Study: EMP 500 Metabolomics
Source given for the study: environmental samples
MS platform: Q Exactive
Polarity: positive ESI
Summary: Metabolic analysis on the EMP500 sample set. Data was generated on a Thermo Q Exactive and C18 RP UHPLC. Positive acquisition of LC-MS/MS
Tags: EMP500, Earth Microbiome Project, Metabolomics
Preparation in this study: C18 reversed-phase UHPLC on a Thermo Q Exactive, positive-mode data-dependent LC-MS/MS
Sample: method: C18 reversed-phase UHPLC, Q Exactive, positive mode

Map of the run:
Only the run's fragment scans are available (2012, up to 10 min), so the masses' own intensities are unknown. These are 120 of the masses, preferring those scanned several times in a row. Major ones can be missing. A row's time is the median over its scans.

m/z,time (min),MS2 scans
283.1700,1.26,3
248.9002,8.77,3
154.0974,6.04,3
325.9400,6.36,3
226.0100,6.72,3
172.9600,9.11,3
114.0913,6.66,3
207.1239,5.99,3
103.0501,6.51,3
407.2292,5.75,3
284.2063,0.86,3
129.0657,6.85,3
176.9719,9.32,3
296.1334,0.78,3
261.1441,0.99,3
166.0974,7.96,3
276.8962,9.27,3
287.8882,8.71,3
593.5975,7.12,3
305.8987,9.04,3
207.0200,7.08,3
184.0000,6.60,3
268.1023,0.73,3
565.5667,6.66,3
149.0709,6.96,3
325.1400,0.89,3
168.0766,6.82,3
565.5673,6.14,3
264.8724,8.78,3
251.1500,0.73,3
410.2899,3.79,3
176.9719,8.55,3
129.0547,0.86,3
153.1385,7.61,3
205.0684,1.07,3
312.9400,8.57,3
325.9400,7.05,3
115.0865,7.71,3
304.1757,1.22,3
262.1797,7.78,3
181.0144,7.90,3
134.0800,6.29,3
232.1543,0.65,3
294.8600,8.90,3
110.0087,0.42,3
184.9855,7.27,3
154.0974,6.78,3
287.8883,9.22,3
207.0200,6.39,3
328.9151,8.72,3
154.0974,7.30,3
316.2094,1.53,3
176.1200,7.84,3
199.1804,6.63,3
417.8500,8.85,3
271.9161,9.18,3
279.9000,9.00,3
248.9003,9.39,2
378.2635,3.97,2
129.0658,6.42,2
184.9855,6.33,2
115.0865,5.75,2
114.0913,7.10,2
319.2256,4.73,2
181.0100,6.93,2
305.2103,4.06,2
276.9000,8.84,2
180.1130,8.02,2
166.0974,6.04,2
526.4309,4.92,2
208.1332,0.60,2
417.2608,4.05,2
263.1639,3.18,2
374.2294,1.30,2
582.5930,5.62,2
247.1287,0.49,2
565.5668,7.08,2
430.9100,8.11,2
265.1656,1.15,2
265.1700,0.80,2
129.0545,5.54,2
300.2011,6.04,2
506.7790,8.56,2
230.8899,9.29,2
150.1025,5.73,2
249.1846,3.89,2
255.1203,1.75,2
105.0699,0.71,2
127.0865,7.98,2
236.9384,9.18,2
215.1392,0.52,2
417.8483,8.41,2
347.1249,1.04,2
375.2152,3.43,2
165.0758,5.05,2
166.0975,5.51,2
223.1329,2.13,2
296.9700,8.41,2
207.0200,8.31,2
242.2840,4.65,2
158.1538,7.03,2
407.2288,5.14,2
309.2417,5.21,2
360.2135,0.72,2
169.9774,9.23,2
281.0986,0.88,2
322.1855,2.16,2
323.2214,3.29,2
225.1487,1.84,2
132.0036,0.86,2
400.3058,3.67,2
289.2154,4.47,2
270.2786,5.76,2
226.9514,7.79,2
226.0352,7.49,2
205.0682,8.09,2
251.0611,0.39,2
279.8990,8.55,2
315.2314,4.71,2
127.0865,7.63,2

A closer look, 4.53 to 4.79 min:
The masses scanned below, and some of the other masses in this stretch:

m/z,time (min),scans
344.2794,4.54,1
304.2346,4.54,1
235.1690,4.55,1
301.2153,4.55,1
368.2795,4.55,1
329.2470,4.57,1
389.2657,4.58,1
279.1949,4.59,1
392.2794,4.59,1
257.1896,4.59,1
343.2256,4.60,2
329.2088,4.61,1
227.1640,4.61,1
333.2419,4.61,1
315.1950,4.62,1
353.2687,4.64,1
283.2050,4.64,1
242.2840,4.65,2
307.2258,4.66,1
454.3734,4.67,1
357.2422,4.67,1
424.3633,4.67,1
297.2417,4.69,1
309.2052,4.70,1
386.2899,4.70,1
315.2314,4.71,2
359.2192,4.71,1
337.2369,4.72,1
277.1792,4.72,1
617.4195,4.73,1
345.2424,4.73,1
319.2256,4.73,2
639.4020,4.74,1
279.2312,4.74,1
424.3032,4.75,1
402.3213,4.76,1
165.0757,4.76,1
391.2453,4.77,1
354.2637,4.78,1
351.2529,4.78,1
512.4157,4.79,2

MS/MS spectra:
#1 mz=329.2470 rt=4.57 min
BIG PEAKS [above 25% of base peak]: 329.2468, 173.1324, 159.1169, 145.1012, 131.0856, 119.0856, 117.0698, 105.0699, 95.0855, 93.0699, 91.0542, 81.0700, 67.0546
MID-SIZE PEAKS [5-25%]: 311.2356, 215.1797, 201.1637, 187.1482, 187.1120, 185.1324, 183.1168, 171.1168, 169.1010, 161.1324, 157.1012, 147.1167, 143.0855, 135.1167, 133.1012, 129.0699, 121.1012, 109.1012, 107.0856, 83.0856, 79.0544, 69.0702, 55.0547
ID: Probably FA 22:5;O, C22H34O3, as [M+H-H2O]+.
Peaks: 55.0547 = C4H7+; 67.0546 = C5H7+; 69.0702 = C5H9+; 79.0544 = C6H7+; 81.0700 = C6H9+; 83.0856 = C6H11+; 91.0542 = C7H7+; 93.0699 = C7H9+; 95.0855 = C7H11+; 105.0699 = C8H9+; 107.0856 = C8H11+; 109.1012 = C8H13+; 117.0698 = C9H9+; 119.0856 = C9H11+; 121.1012 = C9H13+; 129.0699 = C10H9+; 131.0856 = C10H11+; 133.1012 = C10H13+; 135.1167 = C10H15+; 143.0855 = C11H11+; 145.1012 = C11H13+; 147.1167 = C11H15+; 157.1012 = C12H13+; 159.1169 = C12H15+; 161.1324 = C12H17+; 169.1010 = C13H13+; 171.1168 = C13H15+; 173.1324 = C13H17+; 183.1168 = C14H15+; 185.1324 = C14H17+; 187.1120 = C13H15O+; 187.1482 = C14H19+; 201.1637 = C15H21+; 215.1797 = C16H23+; 311.2356 = C22H31O+ loss of H2O; 329.2468 = C22H33O2+ precursor

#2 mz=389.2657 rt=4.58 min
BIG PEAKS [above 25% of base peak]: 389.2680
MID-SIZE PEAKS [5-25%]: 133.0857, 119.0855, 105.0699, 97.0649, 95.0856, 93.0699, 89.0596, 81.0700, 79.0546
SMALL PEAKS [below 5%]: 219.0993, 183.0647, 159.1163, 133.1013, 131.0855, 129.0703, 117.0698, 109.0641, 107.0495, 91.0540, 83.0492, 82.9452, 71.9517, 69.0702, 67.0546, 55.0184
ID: Fragments with one fitting formula: 159.1163 C12H15+, 133.1013 C10H13+, 131.0855 C10H11+, 129.0703 C10H9+, 119.0855 C9H11+, 117.0698 C9H9+, 107.0495 C7H7O+, 105.0699 C8H9+, 95.0856 C7H11+, 93.0699 C7H9+, 91.0540 C7H7+, 89.0596 C4H9O2+, 81.0700 C6H9+, 79.0546 C6H7+, 69.0702 C5H9+, 67.0546 C5H7+, 55.0184 C3H3O+. Possible markers: 91.0540 (benzyl or tropylium), 89.0596 (polyethylene glycol unit). Tentative formulas, best first: C19H37N2O6+, score 0.12.

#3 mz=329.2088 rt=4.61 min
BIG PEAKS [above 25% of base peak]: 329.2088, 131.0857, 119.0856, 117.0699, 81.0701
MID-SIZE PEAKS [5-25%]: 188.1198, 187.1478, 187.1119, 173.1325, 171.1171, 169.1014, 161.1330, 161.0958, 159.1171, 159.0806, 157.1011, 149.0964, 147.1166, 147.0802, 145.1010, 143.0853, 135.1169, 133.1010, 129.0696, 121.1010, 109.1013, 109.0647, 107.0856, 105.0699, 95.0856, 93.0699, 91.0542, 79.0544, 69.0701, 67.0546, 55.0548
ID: Ion C19H30NaO3+, likely [M+Na]+ of C19H30O3; structure open.
Peaks: 55.0548 = C4H7+; 67.0546 = C5H7+; 69.0701 = C5H9+; 79.0544 = C6H7+; 81.0701 = C6H9+; 91.0542 = C7H7+; 93.0699 = C7H9+; 95.0856 = C7H11+; 105.0699 = C8H9+; 107.0856 = C8H11+; 109.0647 = C7H9O+; 109.1013 = C8H13+; 117.0699 = C9H9+; 119.0856 = C9H11+; 121.1010 = C9H13+; 129.0696 = C10H9+; 131.0857 = C10H11+; 133.1010 = C10H13+; 135.1169 = C10H15+; 143.0853 = C11H11+; 145.1010 = C11H13+; 147.0802 = C10H11O+; 147.1166 = C11H15+; 149.0964 = C10H13O+; 157.1011 = C12H13+; 159.0806 = C11H11O+; 159.1171 = C12H15+; 161.0958 = C11H13O+; 161.1330 = C12H17+; 169.1014 = C13H13+; 171.1171 = C13H15+; 173.1325 = C13H17+; 187.1119 = C13H15O+; 187.1478 = C14H19+; 188.1198 = C13H16O+•; 329.2088 = C19H30NaO3+ precursor
Ranked candidates for C19H30O3 [M+Na]+: CC12CC(O)C3C(CCC4CC(O)CCC43C)C1CCC2=O, p=0.11; 3beta,7alpha-dihydroxy-5alpha-androstan-17-one, CC12CCC3C(C(O)CC4CC(O)CCC43C)C1CCC2=O, p=0.11; not listed, p=0.78

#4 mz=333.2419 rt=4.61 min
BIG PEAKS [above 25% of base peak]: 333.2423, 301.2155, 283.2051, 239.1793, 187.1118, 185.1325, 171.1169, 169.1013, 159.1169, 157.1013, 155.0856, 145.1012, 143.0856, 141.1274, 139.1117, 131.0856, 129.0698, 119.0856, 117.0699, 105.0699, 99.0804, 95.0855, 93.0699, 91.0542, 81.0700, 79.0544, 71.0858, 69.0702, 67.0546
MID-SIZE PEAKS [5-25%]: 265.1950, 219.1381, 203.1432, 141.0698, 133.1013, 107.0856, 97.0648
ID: Composition C21H33O3+; not identified further.
Peaks: 67.0546 = C5H7+; 69.0702 = C5H9+; 71.0858 = C5H11+; 79.0544 = C6H7+; 81.0700 = C6H9+; 91.0542 = C7H7+; 93.0699 = C7H9+; 95.0855 = C7H11+; 97.0648 = C6H9O+; 99.0804 = C6H11O+; 105.0699 = C8H9+; 107.0856 = C8H11+; 117.0699 = C9H9+; 119.0856 = C9H11+; 129.0698 = C10H9+; 131.0856 = C10H11+; 133.1013 = C10H13+; 139.1117 = C9H15O+; 141.0698 = C11H9+; 141.1274 = C9H17O+; 143.0856 = C11H11+; 145.1012 = C11H13+; 155.0856 = C12H11+; 157.1013 = C12H13+; 159.1169 = C12H15+; 169.1013 = C13H13+; 171.1169 = C13H15+; 185.1325 = C14H17+; 187.1118 = C13H15O+; 203.1432 = C14H19O+; 219.1381 = C14H19O2+; 239.1793 = C18H23+; 265.1950 = C20H25+; 283.2051 = C20H27O+; 301.2155 = C20H29O2+ loss of CH4O; 333.2423 = C21H33O3+ precursor

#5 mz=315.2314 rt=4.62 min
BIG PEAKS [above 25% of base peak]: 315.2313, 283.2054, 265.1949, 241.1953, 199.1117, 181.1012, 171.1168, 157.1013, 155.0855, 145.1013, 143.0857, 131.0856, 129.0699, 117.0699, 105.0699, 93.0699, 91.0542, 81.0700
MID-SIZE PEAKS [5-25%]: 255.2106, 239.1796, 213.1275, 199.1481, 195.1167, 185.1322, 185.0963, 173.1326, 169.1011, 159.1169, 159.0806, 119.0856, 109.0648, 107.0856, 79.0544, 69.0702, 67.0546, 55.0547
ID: Composition C21H31O2+; not identified further.
Peaks: 55.0547 = C4H7+; 67.0546 = C5H7+; 69.0702 = C5H9+; 79.0544 = C6H7+; 81.0700 = C6H9+; 91.0542 = C7H7+; 93.0699 = C7H9+; 105.0699 = C8H9+; 107.0856 = C8H11+; 109.0648 = C7H9O+; 117.0699 = C9H9+; 119.0856 = C9H11+; 129.0699 = C10H9+; 131.0856 = C10H11+; 143.0857 = C11H11+; 145.1013 = C11H13+; 155.0855 = C12H11+; 157.1013 = C12H13+; 159.0806 = C11H11O+; 159.1169 = C12H15+; 169.1011 = C13H13+; 171.1168 = C13H15+; 173.1326 = C13H17+; 185.0963 = C13H13O+; 185.1322 = C14H17+; 199.1117 = C14H15O+; 199.1481 = C15H19+; 213.1275 = C15H17O+; 239.1796 = C18H23+ loss of C3H8O2; 241.1953 = C18H25+ loss of C3H6O2; 255.2106 = C19H27+ loss of C2H4O2; 265.1949 = C20H25+; 283.2054 = C20H27O+ loss of CH4O; 315.2313 = C21H31O2+ precursor

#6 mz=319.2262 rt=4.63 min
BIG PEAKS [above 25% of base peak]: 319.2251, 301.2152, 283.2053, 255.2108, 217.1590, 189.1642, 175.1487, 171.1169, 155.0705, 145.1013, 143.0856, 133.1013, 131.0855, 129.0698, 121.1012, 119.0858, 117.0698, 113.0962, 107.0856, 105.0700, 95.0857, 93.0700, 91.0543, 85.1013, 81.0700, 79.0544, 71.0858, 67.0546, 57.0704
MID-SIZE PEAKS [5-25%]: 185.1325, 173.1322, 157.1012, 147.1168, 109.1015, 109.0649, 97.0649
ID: Composition C20H31O3+; not identified further.
Peaks: 57.0704 = C4H9+; 67.0546 = C5H7+; 71.0858 = C5H11+; 79.0544 = C6H7+; 81.0700 = C6H9+; 85.1013 = C6H13+; 91.0543 = C7H7+; 93.0700 = C7H9+; 95.0857 = C7H11+; 97.0649 = C6H9O+; 105.0700 = C8H9+; 107.0856 = C8H11+; 109.0649 = C7H9O+; 109.1015 = C8H13+; 113.0962 = C7H13O+; 117.0698 = C9H9+; 119.0858 = C9H11+; 121.1012 = C9H13+; 129.0698 = C10H9+; 131.0855 = C10H11+; 133.1013 = C10H13+; 143.0856 = C11H11+; 145.1013 = C11H13+; 147.1168 = C11H15+; 155.0705 = C8H11O3+; 157.1012 = C12H13+; 171.1169 = C13H15+; 173.1322 = C13H17+; 175.1487 = C13H19+; 185.1325 = C14H17+; 189.1642 = C14H21+; 217.1590 = C15H21O+; 255.2108 = C19H27+ loss of CH2O2 + H2O; 283.2053 = C20H27O+ loss of 2 H2O; 301.2152 = C20H29O2+ loss of H2O; 319.2251 = C20H31O3+ precursor

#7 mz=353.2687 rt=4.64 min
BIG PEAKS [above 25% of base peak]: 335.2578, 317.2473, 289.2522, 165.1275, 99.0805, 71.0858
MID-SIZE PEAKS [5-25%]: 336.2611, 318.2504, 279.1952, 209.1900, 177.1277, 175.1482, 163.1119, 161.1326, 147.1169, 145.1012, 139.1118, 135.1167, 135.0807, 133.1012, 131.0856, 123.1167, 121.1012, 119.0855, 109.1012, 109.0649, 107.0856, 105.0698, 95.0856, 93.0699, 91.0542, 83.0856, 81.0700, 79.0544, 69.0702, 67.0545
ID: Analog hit: FA 18:2;O | [M+H]+ | delta +56.0262 | +C3H4O. That gives C21H36O4 ([M+H]+). Treat the relationship as a lead only.
Peaks: 67.0545 = C5H7+; 69.0702 = C5H9+; 71.0858 = C5H11+; 79.0544 = C6H7+; 81.0700 = C6H9+; 83.0856 = C6H11+; 91.0542 = C7H7+; 93.0699 = C7H9+; 95.0856 = C7H11+; 99.0805 = C6H11O+; 105.0698 = C8H9+; 107.0856 = C8H11+; 109.1012 = C8H13+; 119.0855 = C9H11+; 121.1012 = C9H13+; 123.1167 = C9H15+; 131.0856 = C10H11+; 133.1012 = C10H13+; 135.0807 = C9H11O+; 135.1167 = C10H15+; 139.1118 = C9H15O+; 145.1012 = C11H13+; 147.1169 = C11H15+; 161.1326 = C12H17+; 163.1119 = C11H15O+; 165.1275 = C11H17O+; 177.1277 = C12H17O+; 289.2522 = C20H33O+ loss of CH2O2 + H2O; 317.2473 = C21H33O2+ loss of 2 H2O; 335.2578 = C21H35O3+ loss of H2O

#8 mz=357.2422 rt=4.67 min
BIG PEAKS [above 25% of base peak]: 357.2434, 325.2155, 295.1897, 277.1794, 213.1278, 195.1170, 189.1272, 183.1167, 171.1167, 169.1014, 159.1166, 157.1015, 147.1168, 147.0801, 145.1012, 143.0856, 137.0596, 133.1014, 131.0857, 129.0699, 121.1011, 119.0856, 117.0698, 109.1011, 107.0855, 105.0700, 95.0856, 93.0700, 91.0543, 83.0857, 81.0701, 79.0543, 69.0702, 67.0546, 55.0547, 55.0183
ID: Composition C23H33O3+; not identified further.
Peaks: 55.0183 = C3H3O+; 55.0547 = C4H7+; 67.0546 = C5H7+; 69.0702 = C5H9+; 79.0543 = C6H7+; 81.0701 = C6H9+; 83.0857 = C6H11+; 91.0543 = C7H7+; 93.0700 = C7H9+; 95.0856 = C7H11+; 105.0700 = C8H9+; 107.0855 = C8H11+; 109.1011 = C8H13+; 117.0698 = C9H9+; 119.0856 = C9H11+; 121.1011 = C9H13+; 129.0699 = C10H9+; 131.0857 = C10H11+; 133.1014 = C10H13+; 137.0596 = C8H9O2+; 143.0856 = C11H11+; 145.1012 = C11H13+; 147.0801 = C10H11O+; 147.1168 = C11H15+; 157.1015 = C12H13+; 159.1166 = C12H15+; 169.1014 = C13H13+; 171.1167 = C13H15+; 183.1167 = C14H15+; 189.1272 = C13H17O+; 195.1170 = C15H15+; 213.1278 = C15H17O+; 277.1794 = C17H25O3+ loss of C6H8; 325.2155 = C22H29O2+ loss of CH4O; 357.2434 = C23H33O3+ precursor

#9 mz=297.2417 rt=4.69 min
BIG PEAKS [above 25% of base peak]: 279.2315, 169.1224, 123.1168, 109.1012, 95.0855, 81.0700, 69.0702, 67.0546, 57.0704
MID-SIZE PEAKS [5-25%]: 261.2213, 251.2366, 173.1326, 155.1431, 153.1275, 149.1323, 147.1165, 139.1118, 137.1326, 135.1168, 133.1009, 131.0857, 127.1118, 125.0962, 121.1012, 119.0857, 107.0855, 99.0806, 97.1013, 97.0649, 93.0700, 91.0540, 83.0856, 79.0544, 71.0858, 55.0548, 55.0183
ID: Composition C18H33O3+; not identified further.
Peaks: 55.0183 = C3H3O+; 55.0548 = C4H7+; 57.0704 = C4H9+; 67.0546 = C5H7+; 69.0702 = C5H9+; 71.0858 = C5H11+; 79.0544 = C6H7+; 81.0700 = C6H9+; 83.0856 = C6H11+; 91.0540 = C7H7+; 93.0700 = C7H9+; 95.0855 = C7H11+; 97.0649 = C6H9O+; 97.1013 = C7H13+; 99.0806 = C6H11O+; 107.0855 = C8H11+; 109.1012 = C8H13+; 119.0857 = C9H11+; 121.1012 = C9H13+; 123.1168 = C9H15+; 125.0962 = C8H13O+; 127.1118 = C8H15O+; 131.0857 = C10H11+; 133.1009 = C10H13+; 135.1168 = C10H15+; 137.1326 = C10H17+; 139.1118 = C9H15O+; 147.1165 = C11H15+; 149.1323 = C11H17+; 153.1275 = C10H17O+; 155.1431 = C10H19O+; 169.1224 = C10H17O2+; 251.2366 = C17H31O+ loss of CH2O2; 261.2213 = C18H29O+ loss of 2 H2O; 279.2315 = C18H31O2+ loss of H2O

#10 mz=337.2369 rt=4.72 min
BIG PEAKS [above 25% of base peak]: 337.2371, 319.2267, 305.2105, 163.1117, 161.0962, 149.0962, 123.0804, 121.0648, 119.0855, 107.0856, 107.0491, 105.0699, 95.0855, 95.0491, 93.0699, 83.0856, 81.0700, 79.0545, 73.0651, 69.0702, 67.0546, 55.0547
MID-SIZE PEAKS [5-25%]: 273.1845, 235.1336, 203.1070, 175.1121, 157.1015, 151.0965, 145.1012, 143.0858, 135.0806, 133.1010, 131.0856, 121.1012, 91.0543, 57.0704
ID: Composition C20H33O4+; not identified further.
Peaks: 55.0547 = C4H7+; 57.0704 = C4H9+; 67.0546 = C5H7+; 69.0702 = C5H9+; 73.0651 = C4H9O+; 79.0545 = C6H7+; 81.0700 = C6H9+; 83.0856 = C6H11+; 91.0543 = C7H7+; 93.0699 = C7H9+; 95.0491 = C6H7O+; 95.0855 = C7H11+; 105.0699 = C8H9+; 107.0491 = C7H7O+; 107.0856 = C8H11+; 119.0855 = C9H11+; 121.0648 = C8H9O+; 121.1012 = C9H13+; 123.0804 = C8H11O+; 131.0856 = C10H11+; 133.1010 = C10H13+; 135.0806 = C9H11O+; 143.0858 = C11H11+; 145.1012 = C11H13+; 149.0962 = C10H13O+; 151.0965 = C6H15O4+; 157.1015 = C12H13+; 161.0962 = C11H13O+; 163.1117 = C11H15O+; 175.1121 = C12H15O+; 235.1336 = C14H19O3+; 273.1845 = C18H25O2+; 305.2105 = C19H29O3+ loss of CH4O; 319.2267 = C20H31O3+ loss of H2O; 337.2371 = C20H33O4+ precursor

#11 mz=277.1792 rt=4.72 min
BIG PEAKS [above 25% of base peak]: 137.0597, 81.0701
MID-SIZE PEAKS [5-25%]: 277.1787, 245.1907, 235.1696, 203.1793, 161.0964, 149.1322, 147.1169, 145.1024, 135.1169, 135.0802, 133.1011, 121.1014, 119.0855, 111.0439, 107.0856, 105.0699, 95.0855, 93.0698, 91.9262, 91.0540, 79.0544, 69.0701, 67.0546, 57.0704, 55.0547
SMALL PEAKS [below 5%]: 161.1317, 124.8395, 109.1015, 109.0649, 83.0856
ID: Composition C17H25O3+; not identified further.
Peaks: 55.0547 = C4H7+; 57.0704 = C4H9+; 67.0546 = C5H7+; 69.0701 = C5H9+; 79.0544 = C6H7+; 81.0701 = C6H9+; 83.0856 = C6H11+; 91.0540 = C7H7+; 93.0698 = C7H9+; 95.0855 = C7H11+; 105.0699 = C8H9+; 107.0856 = C8H11+; 109.0649 = C7H9O+; 109.1015 = C8H13+; 111.0439 = C6H7O2+; 119.0855 = C9H11+; 121.1014 = C9H13+; 133.1011 = C10H13+; 135.0802 = C9H11O+; 135.1169 = C10H15+; 137.0597 = C8H9O2+; 147.1169 = C11H15+; 149.1322 = C11H17+; 161.0964 = C11H13O+; 161.1317 = C12H17+; 203.1793 = C15H23+ loss of C2H2O3; 235.1696 = C15H23O2+ loss of C2H2O; 277.1787 = C17H25O3+ precursor

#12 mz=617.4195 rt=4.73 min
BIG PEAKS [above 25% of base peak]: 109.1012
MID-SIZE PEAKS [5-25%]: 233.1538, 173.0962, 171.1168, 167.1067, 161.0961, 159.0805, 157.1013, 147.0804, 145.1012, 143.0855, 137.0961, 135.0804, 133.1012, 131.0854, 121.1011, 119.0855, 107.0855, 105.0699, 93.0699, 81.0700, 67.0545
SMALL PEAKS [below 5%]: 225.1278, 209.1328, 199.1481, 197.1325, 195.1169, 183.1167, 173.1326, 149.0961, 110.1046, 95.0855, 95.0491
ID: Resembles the [M+H]+ spectrum of Fucoxanthin (CC(=O)OC1CC(C)(C)C(=C=CC(C)=CC=CC(C)=CC=CC=C(C)C=CC=C(C)C(=O)CC23OC2(C)CC(O)CC3(C)C)C(C)(O)C1, m/z 659.4306); the precursor differs by -C2H2O. Formula C40H56O5, [M+H]+. Most simply an acetyl group removed, position undetermined. The link is tentative.
Peaks: 67.0545 = C5H7+; 81.0700 = C6H9+; 93.0699 = C7H9+; 95.0491 = C6H7O+; 95.0855 = C7H11+; 105.0699 = C8H9+; 107.0855 = C8H11+; 109.1012 = C8H13+; 119.0855 = C9H11+; 121.1011 = C9H13+; 131.0854 = C10H11+; 133.1012 = C10H13+; 135.0804 = C9H11O+; 137.0961 = C9H13O+; 143.0855 = C11H11+; 145.1012 = C11H13+; 147.0804 = C10H11O+; 149.0961 = C10H13O+; 157.1013 = C12H13+; 159.0805 = C11H11O+; 161.0961 = C11H13O+; 171.1168 = C13H15+; 173.0962 = C12H13O+; 173.1326 = C13H17+; 183.1167 = C14H15+; 195.1169 = C15H15+; 197.1325 = C15H17+; 209.1328 = C16H17+

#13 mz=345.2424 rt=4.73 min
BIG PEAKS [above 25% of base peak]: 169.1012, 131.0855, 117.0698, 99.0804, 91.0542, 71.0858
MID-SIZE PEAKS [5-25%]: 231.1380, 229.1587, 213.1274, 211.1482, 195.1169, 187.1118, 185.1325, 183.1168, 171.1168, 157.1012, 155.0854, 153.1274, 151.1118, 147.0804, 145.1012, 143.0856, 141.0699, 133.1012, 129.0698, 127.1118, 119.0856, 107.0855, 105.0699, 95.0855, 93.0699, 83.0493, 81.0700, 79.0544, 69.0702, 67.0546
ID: Composition C22H33O3+; not identified further.
Peaks: 67.0546 = C5H7+; 69.0702 = C5H9+; 71.0858 = C5H11+; 79.0544 = C6H7+; 81.0700 = C6H9+; 83.0493 = C5H7O+; 91.0542 = C7H7+; 93.0699 = C7H9+; 95.0855 = C7H11+; 99.0804 = C6H11O+; 105.0699 = C8H9+; 107.0855 = C8H11+; 117.0698 = C9H9+; 119.0856 = C9H11+; 127.1118 = C8H15O+; 129.0698 = C10H9+; 131.0855 = C10H11+; 133.1012 = C10H13+; 141.0699 = C11H9+; 143.0856 = C11H11+; 145.1012 = C11H13+; 147.0804 = C10H11O+; 151.1118 = C10H15O+; 153.1274 = C10H17O+; 155.0854 = C12H11+; 157.1012 = C12H13+; 169.1012 = C13H13+; 171.1168 = C13H15+; 183.1168 = C14H15+; 185.1325 = C14H17+; 187.1118 = C13H15O+; 211.1482 = C16H19+; 213.1274 = C15H17O+; 229.1587 = C16H21O+; 231.1380 = C15H19O2+

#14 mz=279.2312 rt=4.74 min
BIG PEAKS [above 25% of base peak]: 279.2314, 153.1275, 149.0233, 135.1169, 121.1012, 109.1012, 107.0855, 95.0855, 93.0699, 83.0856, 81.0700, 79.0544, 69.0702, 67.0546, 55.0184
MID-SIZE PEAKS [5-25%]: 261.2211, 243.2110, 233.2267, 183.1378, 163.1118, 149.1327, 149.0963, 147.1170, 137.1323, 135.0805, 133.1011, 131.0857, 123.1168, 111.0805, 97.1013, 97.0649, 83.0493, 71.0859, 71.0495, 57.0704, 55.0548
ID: Composition C18H31O2+; not identified further. Likely class: Fatty Acyls.
Peaks: 55.0184 = C3H3O+; 55.0548 = C4H7+; 57.0704 = C4H9+; 67.0546 = C5H7+; 69.0702 = C5H9+; 71.0495 = C4H7O+; 71.0859 = C5H11+; 79.0544 = C6H7+; 81.0700 = C6H9+; 83.0493 = C5H7O+; 83.0856 = C6H11+; 93.0699 = C7H9+; 95.0855 = C7H11+; 97.0649 = C6H9O+; 97.1013 = C7H13+; 107.0855 = C8H11+; 109.1012 = C8H13+; 111.0805 = C7H11O+; 121.1012 = C9H13+; 123.1168 = C9H15+; 131.0857 = C10H11+; 133.1011 = C10H13+; 135.0805 = C9H11O+; 135.1169 = C10H15+; 137.1323 = C10H17+; 147.1170 = C11H15+; 149.0963 = C10H13O+; 149.1327 = C11H17+; 153.1275 = C10H17O+; 163.1118 = C11H15O+; 183.1378 = C11H19O2+ loss of C7H12; 233.2267 = C17H29+ loss of CH2O2; 243.2110 = C18H27+ loss of 2 H2O; 261.2211 = C18H29O+ loss of H2O; 279.2314 = C18H31O2+ precursor

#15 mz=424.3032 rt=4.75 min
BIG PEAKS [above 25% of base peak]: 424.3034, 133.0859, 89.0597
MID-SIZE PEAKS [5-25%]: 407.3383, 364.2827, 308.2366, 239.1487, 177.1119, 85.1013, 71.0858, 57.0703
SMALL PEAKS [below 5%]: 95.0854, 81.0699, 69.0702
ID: Formula only (level 4): C22H43NO5, [M+Na]+.
Peaks: 57.0703 = C4H9+; 69.0702 = C5H9+; 71.0858 = C5H11+; 81.0699 = C6H9+; 85.1013 = C6H13+; 95.0854 = C7H11+; 364.2827 = C20H39NNaO3+ loss of C2H4O2; 424.3034 = C22H43NNaO5+ precursor

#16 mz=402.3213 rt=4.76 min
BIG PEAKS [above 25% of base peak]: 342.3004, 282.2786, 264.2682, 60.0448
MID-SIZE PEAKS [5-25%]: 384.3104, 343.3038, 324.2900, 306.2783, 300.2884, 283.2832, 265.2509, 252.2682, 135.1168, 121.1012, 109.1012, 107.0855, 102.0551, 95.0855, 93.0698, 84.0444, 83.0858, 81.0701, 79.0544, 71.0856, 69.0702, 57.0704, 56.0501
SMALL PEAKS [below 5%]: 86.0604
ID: Appears at about the same time as scan 15, and the two masses fit one molecule, C22H43NO5, as [M+Na]+ there and [M+H]+ here. Tentatively CCCCCCCCCCCCCCC(OC(C)=O)C(O)C(CO)NC(C)=O or a related isomer (C22H43NO5, [M+H]+).
Peaks: 56.0501 = C3H6N+; 57.0704 = C4H9+; 60.0448 = C2H6NO+; 69.0702 = C5H9+; 71.0856 = C5H11+; 79.0544 = C6H7+; 81.0701 = C6H9+; 83.0858 = C6H11+; 84.0444 = C4H6NO+; 86.0604 = C4H8NO+; 93.0698 = C7H9+; 95.0855 = C7H11+; 102.0551 = C4H8NO2+; 107.0855 = C8H11+; 109.1012 = C8H13+; 121.1012 = C9H13+; 135.1168 = C10H15+; 252.2682 = C17H34N+; 264.2682 = C18H34N+; 282.2786 = C18H36NO+; 300.2884 = C18H38NO2+; 306.2783 = C20H36NO+; 324.2900 = C20H38NO2+ loss of C2H6O3; 342.3004 = C20H40NO3+ loss of C2H4O2; 384.3104 = C22H42NO4+ loss of H2O
Ranked candidates for C22H43NO5 [M+H]+: CCCCCCCCCCCCCCC(OC(C)=O)C(O)C(CO)NC(C)=O, p=0.17; CCCCCCCCCCCCCCC(O)C(OC(C)=O)C(CO)NC(C)=O, p=0.10; [(2R,3S,4R)-2-acetamido-3,4-dihydroxyoctadecyl] acetate, CCCCCCCCCCCCCCC(O)C(O)C(COC(C)=O)NC(C)=O, p=0.08; not listed, p=0.65

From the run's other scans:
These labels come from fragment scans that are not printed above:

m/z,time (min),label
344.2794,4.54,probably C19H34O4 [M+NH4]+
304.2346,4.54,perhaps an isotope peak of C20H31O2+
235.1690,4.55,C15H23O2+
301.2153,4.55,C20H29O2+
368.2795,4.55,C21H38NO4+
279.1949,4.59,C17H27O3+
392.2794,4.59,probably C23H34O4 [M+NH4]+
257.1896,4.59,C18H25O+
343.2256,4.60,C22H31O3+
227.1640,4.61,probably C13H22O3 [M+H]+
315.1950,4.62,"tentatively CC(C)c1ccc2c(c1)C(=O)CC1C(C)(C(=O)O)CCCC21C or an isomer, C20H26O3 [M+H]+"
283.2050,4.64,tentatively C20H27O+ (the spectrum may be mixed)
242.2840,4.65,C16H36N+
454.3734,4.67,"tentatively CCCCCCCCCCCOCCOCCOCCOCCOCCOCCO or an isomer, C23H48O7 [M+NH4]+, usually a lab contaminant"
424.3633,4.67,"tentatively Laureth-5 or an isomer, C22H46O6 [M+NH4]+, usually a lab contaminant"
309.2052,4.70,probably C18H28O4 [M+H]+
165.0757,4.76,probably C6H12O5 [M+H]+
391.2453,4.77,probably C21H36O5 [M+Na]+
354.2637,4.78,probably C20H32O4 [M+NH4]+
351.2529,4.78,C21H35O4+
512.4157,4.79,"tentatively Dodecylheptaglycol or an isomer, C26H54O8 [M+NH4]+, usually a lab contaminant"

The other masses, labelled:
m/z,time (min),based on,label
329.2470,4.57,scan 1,"likely FA 22:5;O, C22H34O3 [M+H-H2O]+"
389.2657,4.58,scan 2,no label
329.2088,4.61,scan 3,probably C19H30O3 [M+Na]+
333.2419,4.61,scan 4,C21H33O3+
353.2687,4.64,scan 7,probably C21H36O4 [M+H]+
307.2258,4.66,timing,probably [M+H]+ of the molecule that gives 329.2088 (C19H30O3)
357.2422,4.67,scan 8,C23H33O3+
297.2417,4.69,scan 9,C18H33O3+
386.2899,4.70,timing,probably [M+NH4]+ of the molecule that gives 391.2453 (C21H36O5)
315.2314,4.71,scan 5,C21H31O2+
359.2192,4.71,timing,probably [M+Na]+ of the molecule that gives 354.2637 (C20H32O4)
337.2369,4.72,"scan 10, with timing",probably [M+H]+ of the molecule that gives 354.2637 (C20H32O4)
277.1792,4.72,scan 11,C17H25O3+
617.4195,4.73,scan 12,probably C40H56O5 [M+H]+
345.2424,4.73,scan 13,C22H33O3+
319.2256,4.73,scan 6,C20H31O3+
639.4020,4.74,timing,probably [M+Na]+ of the molecule that gives 617.4195 (C40H56O5)
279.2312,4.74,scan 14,C18H31O2+
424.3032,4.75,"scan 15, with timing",probably [M+Na]+ of the molecule that gives 402.3213 (tentatively CCCCCCCCCCCCCCC(OC(C)=O)C(O)C(CO)NC(C)=O or an isomer)
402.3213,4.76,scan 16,"tentatively CCCCCCCCCCCCCCC(OC(C)=O)C(O)C(CO)NC(C)=O or an isomer, C22H43NO5 [M+H]+"

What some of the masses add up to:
- At 4.61 min, 2 masses probably come from one molecule, C19H30O3: 329.2088 [M+Na]+ and 307.2258 [M+H]+.
- At 4.73 min, 2 masses probably come from one molecule, C40H56O5: 617.4195 [M+H]+ and 639.4020 [M+Na]+.
- At 4.76 min, 2 masses probably come from one molecule, tentatively CCCCCCCCCCCCCCC(OC(C)=O)C(O)C(CO)NC(C)=O or an isomer (C22H43NO5): 402.3213 [M+H]+ and 424.3032 [M+Na]+.
- At 4.77 min, 2 masses probably come from one molecule, C21H36O5: 391.2453 [M+Na]+ and 386.2899 [M+NH4]+.
- At 4.78 min, 3 masses probably come from one molecule, C20H32O4: 354.2637 [M+NH4]+, 337.2369 [M+H]+ and 359.2192 [M+Na]+.